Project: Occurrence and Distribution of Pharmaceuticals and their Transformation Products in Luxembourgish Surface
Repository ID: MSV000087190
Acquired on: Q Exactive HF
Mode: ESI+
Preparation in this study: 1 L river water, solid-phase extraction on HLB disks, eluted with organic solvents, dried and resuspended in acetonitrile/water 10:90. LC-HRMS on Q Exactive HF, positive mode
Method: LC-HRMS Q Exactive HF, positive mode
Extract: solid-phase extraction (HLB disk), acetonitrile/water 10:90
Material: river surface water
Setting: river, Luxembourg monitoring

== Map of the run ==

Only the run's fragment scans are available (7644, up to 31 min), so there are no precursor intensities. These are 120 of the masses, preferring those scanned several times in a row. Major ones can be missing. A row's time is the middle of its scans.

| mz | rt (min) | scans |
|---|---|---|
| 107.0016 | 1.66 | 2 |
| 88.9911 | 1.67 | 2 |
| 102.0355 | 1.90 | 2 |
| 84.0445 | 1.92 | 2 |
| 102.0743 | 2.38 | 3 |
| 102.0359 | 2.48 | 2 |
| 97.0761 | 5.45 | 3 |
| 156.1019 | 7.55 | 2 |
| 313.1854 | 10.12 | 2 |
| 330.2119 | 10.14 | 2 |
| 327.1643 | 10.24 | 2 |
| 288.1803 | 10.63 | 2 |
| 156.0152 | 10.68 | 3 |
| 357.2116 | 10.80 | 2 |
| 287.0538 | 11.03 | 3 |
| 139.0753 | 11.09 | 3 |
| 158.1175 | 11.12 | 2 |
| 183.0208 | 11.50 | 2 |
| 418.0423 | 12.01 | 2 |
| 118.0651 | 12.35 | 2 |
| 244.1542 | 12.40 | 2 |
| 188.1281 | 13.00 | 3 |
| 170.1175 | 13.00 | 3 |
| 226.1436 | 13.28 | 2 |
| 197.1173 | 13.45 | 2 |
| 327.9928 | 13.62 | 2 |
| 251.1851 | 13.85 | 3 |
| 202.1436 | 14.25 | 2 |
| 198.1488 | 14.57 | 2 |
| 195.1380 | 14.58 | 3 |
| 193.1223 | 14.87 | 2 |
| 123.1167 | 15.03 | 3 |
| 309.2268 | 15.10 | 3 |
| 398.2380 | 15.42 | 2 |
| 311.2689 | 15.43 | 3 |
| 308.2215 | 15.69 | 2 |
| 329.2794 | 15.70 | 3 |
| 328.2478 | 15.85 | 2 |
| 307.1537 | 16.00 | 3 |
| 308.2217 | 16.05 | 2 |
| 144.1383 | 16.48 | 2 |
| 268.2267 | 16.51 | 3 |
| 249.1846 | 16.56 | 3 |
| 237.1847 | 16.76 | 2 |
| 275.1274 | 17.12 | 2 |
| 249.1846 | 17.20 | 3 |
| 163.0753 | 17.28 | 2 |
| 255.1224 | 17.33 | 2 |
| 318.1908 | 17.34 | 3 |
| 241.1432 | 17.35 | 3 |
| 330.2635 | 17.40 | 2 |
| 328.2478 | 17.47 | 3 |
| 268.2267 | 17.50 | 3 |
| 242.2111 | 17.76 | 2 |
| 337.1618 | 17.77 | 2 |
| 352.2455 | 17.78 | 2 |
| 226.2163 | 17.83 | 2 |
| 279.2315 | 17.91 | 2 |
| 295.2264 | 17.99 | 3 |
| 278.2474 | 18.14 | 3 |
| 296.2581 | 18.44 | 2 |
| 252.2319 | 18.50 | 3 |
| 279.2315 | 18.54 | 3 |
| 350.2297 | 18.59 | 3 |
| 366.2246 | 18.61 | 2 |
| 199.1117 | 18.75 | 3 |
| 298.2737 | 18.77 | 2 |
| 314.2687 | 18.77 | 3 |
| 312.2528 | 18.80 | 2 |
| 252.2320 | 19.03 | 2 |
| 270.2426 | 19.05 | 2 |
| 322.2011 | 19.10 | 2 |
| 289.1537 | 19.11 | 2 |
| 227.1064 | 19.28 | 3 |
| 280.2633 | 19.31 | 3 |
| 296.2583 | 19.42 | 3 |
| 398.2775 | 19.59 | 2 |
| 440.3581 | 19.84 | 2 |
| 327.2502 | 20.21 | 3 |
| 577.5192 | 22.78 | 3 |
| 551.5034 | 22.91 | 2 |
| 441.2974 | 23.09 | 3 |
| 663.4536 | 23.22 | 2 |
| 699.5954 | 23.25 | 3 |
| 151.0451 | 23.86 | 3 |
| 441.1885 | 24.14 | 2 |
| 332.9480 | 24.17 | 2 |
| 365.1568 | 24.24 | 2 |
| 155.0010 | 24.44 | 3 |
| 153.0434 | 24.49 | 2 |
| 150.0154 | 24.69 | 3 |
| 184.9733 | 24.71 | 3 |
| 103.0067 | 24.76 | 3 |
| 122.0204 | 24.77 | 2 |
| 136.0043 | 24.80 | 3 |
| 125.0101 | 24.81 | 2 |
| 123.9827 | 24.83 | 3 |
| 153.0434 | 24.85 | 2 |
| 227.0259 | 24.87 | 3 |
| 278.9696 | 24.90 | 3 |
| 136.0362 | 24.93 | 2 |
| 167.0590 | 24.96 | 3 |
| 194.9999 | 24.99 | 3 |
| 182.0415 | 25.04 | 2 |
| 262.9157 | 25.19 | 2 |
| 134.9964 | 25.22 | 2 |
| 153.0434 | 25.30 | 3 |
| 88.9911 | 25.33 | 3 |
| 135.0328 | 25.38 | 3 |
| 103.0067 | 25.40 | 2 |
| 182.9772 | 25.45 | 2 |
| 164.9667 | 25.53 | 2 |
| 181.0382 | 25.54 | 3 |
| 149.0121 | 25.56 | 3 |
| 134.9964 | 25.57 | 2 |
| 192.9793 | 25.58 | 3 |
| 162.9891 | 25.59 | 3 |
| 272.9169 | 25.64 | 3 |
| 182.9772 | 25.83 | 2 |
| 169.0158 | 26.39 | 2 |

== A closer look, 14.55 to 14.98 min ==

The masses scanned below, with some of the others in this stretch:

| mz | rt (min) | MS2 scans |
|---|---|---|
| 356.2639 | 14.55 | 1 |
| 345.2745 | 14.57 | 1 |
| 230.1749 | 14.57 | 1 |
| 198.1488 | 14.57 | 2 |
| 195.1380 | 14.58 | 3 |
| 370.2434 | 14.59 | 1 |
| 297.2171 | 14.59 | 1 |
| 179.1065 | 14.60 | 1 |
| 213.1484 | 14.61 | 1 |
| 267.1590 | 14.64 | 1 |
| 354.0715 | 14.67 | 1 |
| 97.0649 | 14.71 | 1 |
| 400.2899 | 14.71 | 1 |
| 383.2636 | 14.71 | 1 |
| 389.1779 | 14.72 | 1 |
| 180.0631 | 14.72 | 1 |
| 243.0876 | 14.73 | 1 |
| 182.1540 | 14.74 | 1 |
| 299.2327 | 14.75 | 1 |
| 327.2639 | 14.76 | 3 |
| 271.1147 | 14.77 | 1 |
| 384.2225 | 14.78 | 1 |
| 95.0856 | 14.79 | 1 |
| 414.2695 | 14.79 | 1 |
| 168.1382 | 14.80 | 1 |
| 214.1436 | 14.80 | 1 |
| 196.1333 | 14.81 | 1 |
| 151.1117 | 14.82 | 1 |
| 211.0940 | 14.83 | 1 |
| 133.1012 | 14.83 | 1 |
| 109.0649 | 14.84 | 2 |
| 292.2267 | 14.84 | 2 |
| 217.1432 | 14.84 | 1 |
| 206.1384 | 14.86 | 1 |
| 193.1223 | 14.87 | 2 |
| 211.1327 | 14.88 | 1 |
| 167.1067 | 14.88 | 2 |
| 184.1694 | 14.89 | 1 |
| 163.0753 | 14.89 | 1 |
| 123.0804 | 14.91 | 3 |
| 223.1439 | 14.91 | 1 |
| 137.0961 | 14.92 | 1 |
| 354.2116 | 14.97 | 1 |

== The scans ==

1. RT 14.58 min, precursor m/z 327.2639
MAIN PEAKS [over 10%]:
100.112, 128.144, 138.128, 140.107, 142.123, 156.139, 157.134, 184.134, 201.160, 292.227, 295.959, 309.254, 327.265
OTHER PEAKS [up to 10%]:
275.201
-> Likely formula C18H34N2O3 ([M+H]+, ion C18H35N2O3+). Estimated probability 0.74.
Annotated peaks:
- 100.112: C6H14N+
- 128.144: C8H18N+ (loss of C10H17NO3)
- 138.128: C9H16N+ (loss of C9H19NO3)
- 140.107: C8H14NO+ (loss of C10H21NO2)
- 142.123: C8H16NO+ (loss of C10H19NO2)
- 156.139: C9H18NO+ (loss of C9H17NO2)
- 157.134: C8H17N2O+ (loss of C10H18O2)
- 184.134: C10H18NO2+ (loss of C8H17NO)
- 201.160: C10H21N2O2+ (loss of C8H14O)
- 292.227: C18H30NO2+ (loss of H2O + NH3)
- 309.254: C18H33N2O2+ (loss of H2O)
- 327.265: precursor

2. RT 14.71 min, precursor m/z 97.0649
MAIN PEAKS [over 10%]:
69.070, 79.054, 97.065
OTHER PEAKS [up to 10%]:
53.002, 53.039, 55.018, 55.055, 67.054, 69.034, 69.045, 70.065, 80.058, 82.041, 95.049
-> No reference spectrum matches. No formula scored well. Precursor loses H2O to 79.054, CO to 69.070, C2H2O to 55.055, C3H6 to 55.018. Low-mass fragments fit 95.049 C6H7O+, 79.054 C6H7+, 69.070 C5H9+, 69.045 C3H5N2+, 69.034 C4H5O+, 67.054 C5H7+, 55.055 C4H7+, 55.018 C3H3O+.

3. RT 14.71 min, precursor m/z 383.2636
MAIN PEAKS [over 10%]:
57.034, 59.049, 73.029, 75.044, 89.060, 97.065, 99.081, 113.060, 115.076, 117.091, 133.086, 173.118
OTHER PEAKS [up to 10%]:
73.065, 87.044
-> Likely formula C18H38O8 ([M+H]+, ion C18H39O8+). Estimated probability 0.83.
Annotated peaks:
- 57.034: C3H5O+
- 59.049: C3H7O+
- 73.029: C3H5O2+
- 73.065: C4H9O+
- 75.044: C3H7O2+
- 87.044: C4H7O2+
- 89.060: C4H9O2+
- 97.065: C6H9O+
- 99.081: C6H11O+
- 113.060: C6H9O2+
- 115.076: C6H11O2+
- 117.091: C6H13O2+
- 133.086: C6H13O3+
- 173.118: C9H17O3+

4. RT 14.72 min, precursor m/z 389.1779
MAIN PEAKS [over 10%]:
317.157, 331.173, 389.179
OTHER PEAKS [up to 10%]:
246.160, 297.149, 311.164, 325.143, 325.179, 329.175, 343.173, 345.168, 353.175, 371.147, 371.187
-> Likely formula C16H30O9 ([M+Na]+, ion C16H30NaO9+). Estimated probability 0.88.
Annotated peaks:
- 317.157: C13H26NaO7+ (loss of C3H4O2)
- 331.173: C14H28NaO7+ (loss of C2H2O2)
- 389.179: precursor

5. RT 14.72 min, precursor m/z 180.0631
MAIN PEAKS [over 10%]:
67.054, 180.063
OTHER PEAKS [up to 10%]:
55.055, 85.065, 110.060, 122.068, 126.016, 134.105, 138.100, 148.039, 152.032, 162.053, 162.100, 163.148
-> Tentative composition C7H9F3NO+. Possibly formed in the source. Estimated probability 0.54.
Annotated peaks:
- 55.055: C4H7+ (loss of C3H2F3NO)
- 67.054: C5H7+ (loss of C2H2F3NO)
- 85.065: C5H9O+ (loss of C2F3N)
- 110.060: C6H8NO+ (loss of CHF3)
- 126.016: C3H3F3NO+ (loss of C4H6)
- 152.032: C5H5F3NO+ (loss of C2H4)
- 162.053: C7H7F3N+ (loss of H2O)
- 180.063: precursor

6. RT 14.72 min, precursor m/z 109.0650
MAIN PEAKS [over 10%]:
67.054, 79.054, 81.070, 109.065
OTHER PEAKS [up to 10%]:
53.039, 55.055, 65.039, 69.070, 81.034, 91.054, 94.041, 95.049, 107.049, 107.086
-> Ion formula C7H9O+; adduct and structure open. Estimated probability 1.00.
Annotated peaks:
- 53.039: C4H5+ (loss of C3H4O)
- 55.055: C4H7+ (loss of C3H2O)
- 67.054: C5H7+ (loss of C2H2O)
- 79.054: C6H7+ (loss of CH2O)
- 81.070: C6H9+ (loss of CO)
- 109.065: precursor

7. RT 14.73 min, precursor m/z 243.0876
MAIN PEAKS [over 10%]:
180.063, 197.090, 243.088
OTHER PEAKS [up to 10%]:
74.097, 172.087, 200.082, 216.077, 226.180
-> Ion formula C12H11N4O2+; adduct and structure open. This scan alone may not settle the call.

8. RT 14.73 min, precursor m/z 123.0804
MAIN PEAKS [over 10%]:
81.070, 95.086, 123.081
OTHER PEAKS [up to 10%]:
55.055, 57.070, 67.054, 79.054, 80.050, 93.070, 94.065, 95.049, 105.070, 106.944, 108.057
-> Ion formula C8H11O+; adduct and structure open. Estimated probability 1.00. Class: Phenols.
Annotated peaks:
- 55.055: C4H7+ (loss of C4H4O)
- 57.070: C4H9+ (loss of C4H2O)
- 67.054: C5H7+ (loss of C3H4O)
- 79.054: C6H7+ (loss of C2H4O)
- 81.070: C6H9+ (loss of C2H2O)
- 93.070: C7H9+ (loss of CH2O)
- 95.049: C6H7O+ (loss of C2H4)
- 95.086: C7H11+ (loss of CO)
- 105.070: C8H9+ (loss of H2O)
- 108.057: C7H8O+•
- 123.081: precursor

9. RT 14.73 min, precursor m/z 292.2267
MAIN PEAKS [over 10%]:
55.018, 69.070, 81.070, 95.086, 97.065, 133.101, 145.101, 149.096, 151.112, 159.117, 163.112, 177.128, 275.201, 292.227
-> Ion formula C18H30NO2+; adduct and structure open. Estimated probability 1.00.
Annotated peaks:
- 55.018: C3H3O+
- 69.070: C5H9+
- 81.070: C6H9+
- 95.086: C7H11+ (loss of C11H19NO2)
- 97.065: C6H9O+ (loss of C12H21NO)
- 133.101: C10H13+ (loss of C8H17NO2)
- 145.101: C11H13+ (loss of C7H17NO2)
- 149.096: C10H13O+ (loss of C8H17NO)
- 151.112: C10H15O+ (loss of C8H15NO)
- 159.117: C12H15+ (loss of C6H15NO2)
- 163.112: C11H15O+ (loss of C7H15NO)
- 177.128: C12H17O+ (loss of C6H13NO)
- 275.201: C18H27O2+ (loss of NH3)
- 292.227: precursor

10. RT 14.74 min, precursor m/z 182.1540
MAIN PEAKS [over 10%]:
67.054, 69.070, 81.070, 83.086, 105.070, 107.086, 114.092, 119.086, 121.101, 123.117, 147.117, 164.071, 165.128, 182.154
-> Ion formula C11H20NO+; adduct and structure open. Estimated probability 0.99.
Annotated peaks:
- 67.054: C5H7+ (loss of C6H13NO)
- 69.070: C5H9+ (loss of C6H11NO)
- 81.070: C6H9+ (loss of C5H11NO)
- 83.086: C6H11+ (loss of C5H9NO)
- 105.070: C8H9+
- 107.086: C8H11+ (loss of C3H9NO)
- 114.092: C6H12NO+ (loss of C5H8)
- 119.086: C9H11+
- 121.101: C9H13+ (loss of C2H7NO)
- 123.117: C9H15+ (loss of C2H5NO)
- 147.117: C11H15+ (loss of H2O + NH3)
- 165.128: C11H17O+ (loss of NH3)
- 182.154: precursor

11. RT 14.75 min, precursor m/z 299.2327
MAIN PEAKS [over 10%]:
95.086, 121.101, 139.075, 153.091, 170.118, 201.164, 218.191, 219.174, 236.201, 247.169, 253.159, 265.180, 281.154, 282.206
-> Tentative composition C16H31N2O3+. Estimated probability 0.60.
Annotated peaks:
- 95.086: C7H11+
- 121.101: C9H13+ (loss of C7H18N2O3)
- 139.075: C8H11O2+ (loss of C8H20N2O)
- 153.091: C9H13O2+ (loss of C7H18N2O)
- 170.118: C9H16NO2+ (loss of C7H15NO)
- 201.164: C15H21+
- 218.191: C15H24N+
- 219.174: C15H23O+
- 236.201: C15H26NO+ (loss of CH5NO2)
- 282.206: C16H28NO3+ (loss of NH3)

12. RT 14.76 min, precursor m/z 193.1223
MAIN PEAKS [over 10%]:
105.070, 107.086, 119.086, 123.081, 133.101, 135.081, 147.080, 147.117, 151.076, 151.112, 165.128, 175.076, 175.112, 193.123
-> Ion formula C12H17O2+; adduct and structure open. Estimated probability 1.00.
Annotated peaks:
- 105.070: C8H9+ (loss of C4H8O2)
- 107.086: C8H11+ (loss of C4H6O2)
- 119.086: C9H11+ (loss of C3H6O2)
- 123.081: C8H11O+ (loss of C4H6O)
- 133.101: C10H13+ (loss of C2H4O2)
- 135.081: C9H11O+ (loss of C3H6O)
- 147.080: C10H11O+ (loss of C2H6O)
- 147.117: C11H15+ (loss of CH2O2)
- 151.076: C9H11O2+ (loss of C3H6)
- 151.112: C10H15O+ (loss of C2H2O)
- 165.128: C11H17O+ (loss of CO)
- 175.112: C12H15O+ (loss of H2O)
- 193.123: precursor

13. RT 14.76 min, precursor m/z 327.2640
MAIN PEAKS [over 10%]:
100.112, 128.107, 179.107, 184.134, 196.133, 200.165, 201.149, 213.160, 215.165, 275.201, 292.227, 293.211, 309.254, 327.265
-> Ion formula C18H35N2O3+; adduct and structure open. Estimated probability 0.99.
Annotated peaks:
- 100.112: C6H14N+
- 128.107: C7H14NO+ (loss of C11H21NO2)
- 179.107: C11H15O2+
- 184.134: C10H18NO2+ (loss of C8H17NO)
- 196.133: C11H18NO2+ (loss of C7H17NO)
- 200.165: C11H22NO2+ (loss of C7H13NO)
- 201.149: C11H21O3+ (loss of C7H14N2)
- 213.160: C11H21N2O2+ (loss of C7H14O)
- 215.165: C12H23O3+ (loss of C6H12N2)
- 292.227: C18H30NO2+ (loss of H2O + NH3)
- 309.254: C18H33N2O2+ (loss of H2O)
- 327.265: precursor

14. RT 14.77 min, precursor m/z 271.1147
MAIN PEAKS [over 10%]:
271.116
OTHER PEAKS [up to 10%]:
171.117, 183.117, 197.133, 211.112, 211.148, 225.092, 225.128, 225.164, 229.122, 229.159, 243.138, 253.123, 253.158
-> Reads as calcium adduct ion (CaC11H23N2OS+). Estimated probability 0.52.

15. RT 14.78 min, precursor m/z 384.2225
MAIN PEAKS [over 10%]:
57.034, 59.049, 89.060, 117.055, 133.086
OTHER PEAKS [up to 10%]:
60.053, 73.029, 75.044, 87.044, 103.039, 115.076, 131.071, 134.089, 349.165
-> Comes out with scan 4, and together they fit one molecule, C16H30O9, as [M+Na]+ there and [M+NH4]+ here. That would make the ion C16H34NO9+.
Annotated peaks:
- 57.034: C3H5O+
- 59.049: C3H7O+
- 73.029: C3H5O2+
- 75.044: C3H7O2+
- 87.044: C4H7O2+
- 89.060: C4H9O2+
- 103.039: C4H7O3+
- 115.076: C6H11O2+
- 117.055: C5H9O3+
- 131.071: C6H11O3+
- 133.086: C6H13O3+

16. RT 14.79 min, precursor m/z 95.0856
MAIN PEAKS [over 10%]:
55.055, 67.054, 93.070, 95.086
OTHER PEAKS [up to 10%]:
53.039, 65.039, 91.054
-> Ion formula C7H11+; adduct and structure open. Estimated probability 1.00.
Annotated peaks:
- 55.055: C4H7+ (loss of C3H4)
- 65.039: C5H5+ (loss of C2H6)
- 67.054: C5H7+ (loss of C2H4)
- 95.086: precursor

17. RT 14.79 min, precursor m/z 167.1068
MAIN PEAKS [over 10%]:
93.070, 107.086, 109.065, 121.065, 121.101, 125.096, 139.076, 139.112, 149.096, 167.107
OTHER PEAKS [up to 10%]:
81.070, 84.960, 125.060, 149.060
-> Ion formula C10H15O2+; adduct and structure open. Estimated probability 1.00.
Annotated peaks:
- 81.070: C6H9+ (loss of C4H6O2)
- 93.070: C7H9+ (loss of C3H6O2)
- 107.086: C8H11+ (loss of C2H4O2)
- 109.065: C7H9O+ (loss of C3H6O)
- 121.065: C8H9O+ (loss of C2H6O)
- 121.101: C9H13+ (loss of CH2O2)
- 125.060: C7H9O2+ (loss of C3H6)
- 125.096: C8H13O+ (loss of C2H2O)
- 139.076: C8H11O2+ (loss of C2H4)
- 139.112: C9H15O+ (loss of CO)
- 149.096: C10H13O+ (loss of H2O)
- 167.107: precursor

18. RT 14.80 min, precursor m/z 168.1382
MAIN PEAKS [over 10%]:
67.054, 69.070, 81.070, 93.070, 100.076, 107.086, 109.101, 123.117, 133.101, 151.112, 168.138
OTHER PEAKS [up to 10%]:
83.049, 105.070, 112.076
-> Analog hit: 3-hydroxy-4-decenoic acid | CCCCCC=CC(O)CC(=O)O | [M+H-H2O]+ | delta -0.9840 | +HN -O. That gives C10H18NO+. Likely change: O replaced by NH (such as acid to amide).
Annotated peaks:
- 67.054: C5H7+ (loss of C5H11NO)
- 69.070: C5H9+ (loss of C5H9NO)
- 81.070: C6H9+ (loss of C4H9NO)
- 83.049: C5H7O+ (loss of C5H11N)
- 93.070: C7H9+ (loss of C3H9NO)
- 100.076: C5H10NO+ (loss of C5H8)
- 105.070: C8H9+
- 107.086: C8H11+ (loss of C2H7NO)
- 109.101: C8H13+ (loss of C2H5NO)
- 112.076: C6H10NO+ (loss of C4H8)
- 123.117: C9H15+ (loss of CH3NO)
- 133.101: C10H13+ (loss of H2O + NH3)
- 151.112: C10H15O+ (loss of NH3)
- 168.138: precursor

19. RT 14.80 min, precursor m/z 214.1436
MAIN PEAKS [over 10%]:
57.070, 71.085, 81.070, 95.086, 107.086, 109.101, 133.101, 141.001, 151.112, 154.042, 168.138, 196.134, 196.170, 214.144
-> Ion formula C11H20NO3+; adduct and structure open. Estimated probability 0.99.
Annotated peaks:
- 57.070: C4H9+ (loss of C7H11NO3)
- 71.085: C5H11+ (loss of C6H9NO3)
- 81.070: C6H9+ (loss of C5H11NO3)
- 95.086: C7H11+ (loss of C4H9NO3)
- 107.086: C8H11+ (loss of C3H9NO3)
- 109.101: C8H13+ (loss of C3H7NO3)
- 133.101: C10H13+
- 151.112: C10H15O+ (loss of CH5NO2)
- 168.138: C10H18NO+ (loss of CH2O2)
- 196.134: C11H18NO2+ (loss of H2O)
- 214.144: precursor

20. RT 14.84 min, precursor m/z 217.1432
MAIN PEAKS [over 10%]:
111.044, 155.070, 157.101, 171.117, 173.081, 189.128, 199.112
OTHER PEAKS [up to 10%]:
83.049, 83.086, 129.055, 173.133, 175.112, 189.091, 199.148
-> Likely formula C11H20O4 ([M+H]+, ion C11H21O4+). Estimated probability 0.82.
Annotated peaks:
- 83.049: C5H7O+ (loss of C6H14O3)
- 83.086: C6H11+ (loss of C5H10O4)
- 111.044: C6H7O2+
- 129.055: C6H9O3+ (loss of C5H12O)
- 155.070: C8H11O3+
- 173.081: C8H13O4+ (loss of C3H8)

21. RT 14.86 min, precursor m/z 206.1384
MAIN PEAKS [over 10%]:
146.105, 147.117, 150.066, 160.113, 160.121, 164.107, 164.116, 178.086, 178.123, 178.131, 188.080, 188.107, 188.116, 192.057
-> Tentative composition C9H20NO4+. This ion alone may not settle the call.

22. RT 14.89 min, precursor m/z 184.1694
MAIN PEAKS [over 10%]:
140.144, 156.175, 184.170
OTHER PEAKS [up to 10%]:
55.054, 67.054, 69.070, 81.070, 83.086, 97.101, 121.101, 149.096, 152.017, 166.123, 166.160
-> Ion formula C11H22NO+; adduct and structure open. Estimated probability 0.99.
Annotated peaks:
- 55.054: C4H7+ (loss of C7H15NO)
- 69.070: C5H9+ (loss of C6H13NO)
- 81.070: C6H9+ (loss of C5H13NO)
- 83.086: C6H11+ (loss of C5H11NO)
- 140.144: C9H18N+ (loss of C2H4O)
- 156.175: C10H22N+ (loss of CO)
- 184.170: precursor

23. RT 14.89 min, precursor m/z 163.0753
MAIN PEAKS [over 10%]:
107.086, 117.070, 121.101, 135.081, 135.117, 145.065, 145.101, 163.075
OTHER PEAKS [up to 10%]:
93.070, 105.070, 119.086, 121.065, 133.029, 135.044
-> Ion formula C10H11O2+; adduct and structure open. Estimated probability 1.00.
Annotated peaks:
- 93.070: C7H9+ (loss of C3H2O2)
- 107.086: C8H11+ (loss of C2O2)
- 117.070: C9H9+ (loss of CH2O2)
- 119.086: C9H11+ (loss of CO2)
- 121.065: C8H9O+ (loss of C2H2O)
- 133.029: C8H5O2+ (loss of C2H6)
- 135.044: C8H7O2+ (loss of C2H4)
- 135.081: C9H11O+ (loss of CO)
- 145.065: C10H9O+ (loss of H2O)
- 163.075: precursor

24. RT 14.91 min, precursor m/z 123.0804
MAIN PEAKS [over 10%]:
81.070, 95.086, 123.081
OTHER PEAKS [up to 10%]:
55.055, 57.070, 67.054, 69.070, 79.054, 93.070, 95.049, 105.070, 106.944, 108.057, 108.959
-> Ion formula C8H11O+; adduct and structure open. Estimated probability 1.00.
Annotated peaks:
- 55.055: C4H7+ (loss of C4H4O)
- 57.070: C4H9+ (loss of C4H2O)
- 67.054: C5H7+ (loss of C3H4O)
- 79.054: C6H7+ (loss of C2H4O)
- 81.070: C6H9+ (loss of C2H2O)
- 93.070: C7H9+ (loss of CH2O)
- 95.049: C6H7O+ (loss of C2H4)
- 95.086: C7H11+ (loss of CO)
- 105.070: C8H9+ (loss of H2O)
- 108.057: C7H8O+•
- 123.081: precursor

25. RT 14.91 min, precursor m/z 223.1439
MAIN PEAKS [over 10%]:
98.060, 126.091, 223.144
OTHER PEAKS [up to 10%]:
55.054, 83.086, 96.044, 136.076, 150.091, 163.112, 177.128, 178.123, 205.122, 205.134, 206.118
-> Ion formula C12H19N2O2+; adduct and structure open. Estimated probability 0.98.
Annotated peaks:
- 55.054: C4H7+ (loss of C8H12N2O2)
- 83.086: C6H11+ (loss of C6H8N2O2)
- 96.044: C5H6NO+ (loss of C7H13NO)
- 98.060: C5H8NO+ (loss of C7H11NO)
- 126.091: C7H12NO+ (loss of C5H7NO)
- 136.076: C8H10NO+ (loss of C4H9NO)
- 150.091: C9H12NO+ (loss of C3H7NO)
- 163.112: C11H15O+ (loss of CH4N2O)
- 178.123: C11H16NO+ (loss of CH3NO)
- 205.134: C12H17N2O+ (loss of H2O)
- 206.118: C12H16NO2+ (loss of NH3)
- 223.144: precursor

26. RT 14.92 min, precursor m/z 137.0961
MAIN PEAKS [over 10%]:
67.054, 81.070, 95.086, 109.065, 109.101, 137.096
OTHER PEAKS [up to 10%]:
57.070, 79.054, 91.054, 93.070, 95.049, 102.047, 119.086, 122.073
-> Ion formula C9H13O+; adduct and structure open. Estimated probability 1.00.
Annotated peaks:
- 57.070: C4H9+ (loss of C5H4O)
- 67.054: C5H7+ (loss of C4H6O)
- 79.054: C6H7+ (loss of C3H6O)
- 81.070: C6H9+ (loss of C3H4O)
- 91.054: C7H7+ (loss of C2H6O)
- 93.070: C7H9+ (loss of C2H4O)
- 95.049: C6H7O+ (loss of C3H6)
- 95.086: C7H11+ (loss of C2H2O)
- 109.065: C7H9O+ (loss of C2H4)
- 109.101: C8H13+ (loss of CO)
- 119.086: C9H11+ (loss of H2O)
- 122.073: C8H10O+•
- 137.096: precursor

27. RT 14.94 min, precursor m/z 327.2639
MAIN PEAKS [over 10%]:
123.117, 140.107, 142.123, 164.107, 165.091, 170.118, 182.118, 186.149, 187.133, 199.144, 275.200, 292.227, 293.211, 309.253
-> Ion formula C18H35N2O3+; adduct and structure open. This scan alone may not settle the call. Estimated probability 0.94.
Annotated peaks:
- 123.117: C9H15+
- 140.107: C8H14NO+ (loss of C10H21NO2)
- 142.123: C8H16NO+ (loss of C10H19NO2)
- 164.107: C10H14NO+
- 165.091: C10H13O2+
- 170.118: C9H16NO2+ (loss of C9H19NO)
- 182.118: C10H16NO2+ (loss of C8H19NO)
- 186.149: C10H20NO2+ (loss of C8H15NO)
- 187.133: C10H19O3+ (loss of C8H16N2)
- 199.144: C10H19N2O2+ (loss of C8H16O)
- 292.227: C18H30NO2+ (loss of H2O + NH3)
- 309.253: C18H33N2O2+ (loss of H2O)

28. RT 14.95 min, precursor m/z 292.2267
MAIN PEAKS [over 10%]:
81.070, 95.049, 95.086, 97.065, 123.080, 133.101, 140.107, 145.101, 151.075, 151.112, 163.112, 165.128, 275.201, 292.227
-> Ion formula C18H30NO2+; adduct and structure open. Estimated probability 0.97.
Annotated peaks:
- 81.070: C6H9+
- 95.049: C6H7O+ (loss of C12H23NO)
- 95.086: C7H11+ (loss of C11H19NO2)
- 97.065: C6H9O+ (loss of C12H21NO)
- 123.080: C8H11O+ (loss of C10H19NO)
- 133.101: C10H13+ (loss of C8H17NO2)
- 140.107: C8H14NO+ (loss of C10H16O)
- 145.101: C11H13+ (loss of C7H17NO2)
- 151.075: C9H11O2+ (loss of C9H19N)
- 151.112: C10H15O+ (loss of C8H15NO)
- 163.112: C11H15O+ (loss of C7H15NO)
- 165.128: C11H17O+ (loss of C7H13NO)
- 275.201: C18H27O2+ (loss of NH3)
- 292.227: precursor

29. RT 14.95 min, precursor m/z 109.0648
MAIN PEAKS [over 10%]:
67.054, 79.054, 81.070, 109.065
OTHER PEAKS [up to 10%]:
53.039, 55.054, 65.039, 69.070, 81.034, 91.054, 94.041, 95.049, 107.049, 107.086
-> Ion formula C7H9O+; adduct and structure open. Estimated probability 1.00.
Annotated peaks:
- 55.054: C4H7+ (loss of C3H2O)
- 67.054: C5H7+ (loss of C2H2O)
- 79.054: C6H7+ (loss of CH2O)
- 81.070: C6H9+ (loss of CO)
- 91.054: C7H7+ (loss of H2O)
- 109.065: precursor

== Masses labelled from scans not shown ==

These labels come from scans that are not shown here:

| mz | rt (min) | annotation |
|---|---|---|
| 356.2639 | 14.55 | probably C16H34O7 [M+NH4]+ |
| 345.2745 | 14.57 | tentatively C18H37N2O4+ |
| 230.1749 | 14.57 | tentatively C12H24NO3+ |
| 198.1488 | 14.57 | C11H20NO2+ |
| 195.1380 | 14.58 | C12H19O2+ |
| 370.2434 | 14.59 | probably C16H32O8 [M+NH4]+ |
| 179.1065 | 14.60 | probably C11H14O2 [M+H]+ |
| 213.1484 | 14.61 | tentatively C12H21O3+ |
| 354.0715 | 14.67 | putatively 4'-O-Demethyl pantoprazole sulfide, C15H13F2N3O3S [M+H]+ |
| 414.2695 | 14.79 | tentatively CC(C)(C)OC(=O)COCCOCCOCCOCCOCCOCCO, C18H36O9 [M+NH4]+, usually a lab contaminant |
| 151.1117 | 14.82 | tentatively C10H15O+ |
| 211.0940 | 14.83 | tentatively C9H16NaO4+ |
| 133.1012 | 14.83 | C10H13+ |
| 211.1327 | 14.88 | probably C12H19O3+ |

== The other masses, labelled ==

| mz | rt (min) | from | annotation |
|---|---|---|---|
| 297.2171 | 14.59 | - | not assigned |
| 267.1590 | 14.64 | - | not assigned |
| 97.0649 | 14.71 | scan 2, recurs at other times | not assigned (perhaps background, or a peak's tail) |
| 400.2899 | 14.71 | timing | probably [M+NH4]+ of the molecule that gives 383.2636 (C18H38O8) |
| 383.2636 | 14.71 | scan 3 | probably C18H38O8 [M+H]+ |
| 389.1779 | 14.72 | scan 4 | probably C16H30O9 [M+Na]+ |
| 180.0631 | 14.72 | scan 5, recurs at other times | tentatively C7H9F3NO+ (perhaps background, or a peak's tail) |
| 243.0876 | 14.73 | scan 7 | probably C12H11N4O2+ |
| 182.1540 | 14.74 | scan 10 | C11H20NO+ |
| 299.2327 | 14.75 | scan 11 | tentatively C16H31N2O3+ |
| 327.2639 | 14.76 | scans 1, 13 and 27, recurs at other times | probably C18H34N2O3 [M+H]+ (perhaps background, or a peak's tail) |
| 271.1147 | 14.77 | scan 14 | probably a calcium adduct ion |
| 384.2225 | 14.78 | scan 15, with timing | probably [M+NH4]+ of the molecule that gives 389.1779 (C16H30O9) |
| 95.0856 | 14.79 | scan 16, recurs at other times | C7H11+ (perhaps background, or a peak's tail) |
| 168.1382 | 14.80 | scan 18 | C10H18NO+ |
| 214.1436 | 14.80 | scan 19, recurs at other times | C11H20NO3+ (perhaps background, or a peak's tail) |
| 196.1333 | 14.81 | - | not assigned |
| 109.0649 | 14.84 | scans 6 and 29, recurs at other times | C7H9O+ (perhaps background, or a peak's tail) |
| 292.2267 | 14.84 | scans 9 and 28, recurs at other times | C18H30NO2+ (perhaps background, or a peak's tail) |
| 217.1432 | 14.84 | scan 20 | probably C11H20O4 [M+H]+ |
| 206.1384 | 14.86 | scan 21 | tentatively C9H20NO4+ |
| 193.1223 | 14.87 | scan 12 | C12H17O2+ |
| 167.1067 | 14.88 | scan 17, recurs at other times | C10H15O2+ (perhaps background, or a peak's tail) |
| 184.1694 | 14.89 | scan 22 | C11H22NO+ |
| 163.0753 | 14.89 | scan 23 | C10H11O2+ |
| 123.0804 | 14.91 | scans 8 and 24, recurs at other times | C8H11O+ (perhaps background, or a peak's tail) |
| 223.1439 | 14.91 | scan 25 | C12H19N2O2+ |
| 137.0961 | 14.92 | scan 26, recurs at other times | C9H13O+ (perhaps background, or a peak's tail) |
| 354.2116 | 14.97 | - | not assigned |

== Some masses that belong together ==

- At 14.71 min, 2 masses probably come from one molecule, C18H38O8: 383.2636 [M+H]+ and 400.2899 [M+NH4]+.
- At 14.72 min, 2 masses probably come from one molecule, C16H30O9: 389.1779 [M+Na]+ and 384.2225 [M+NH4]+.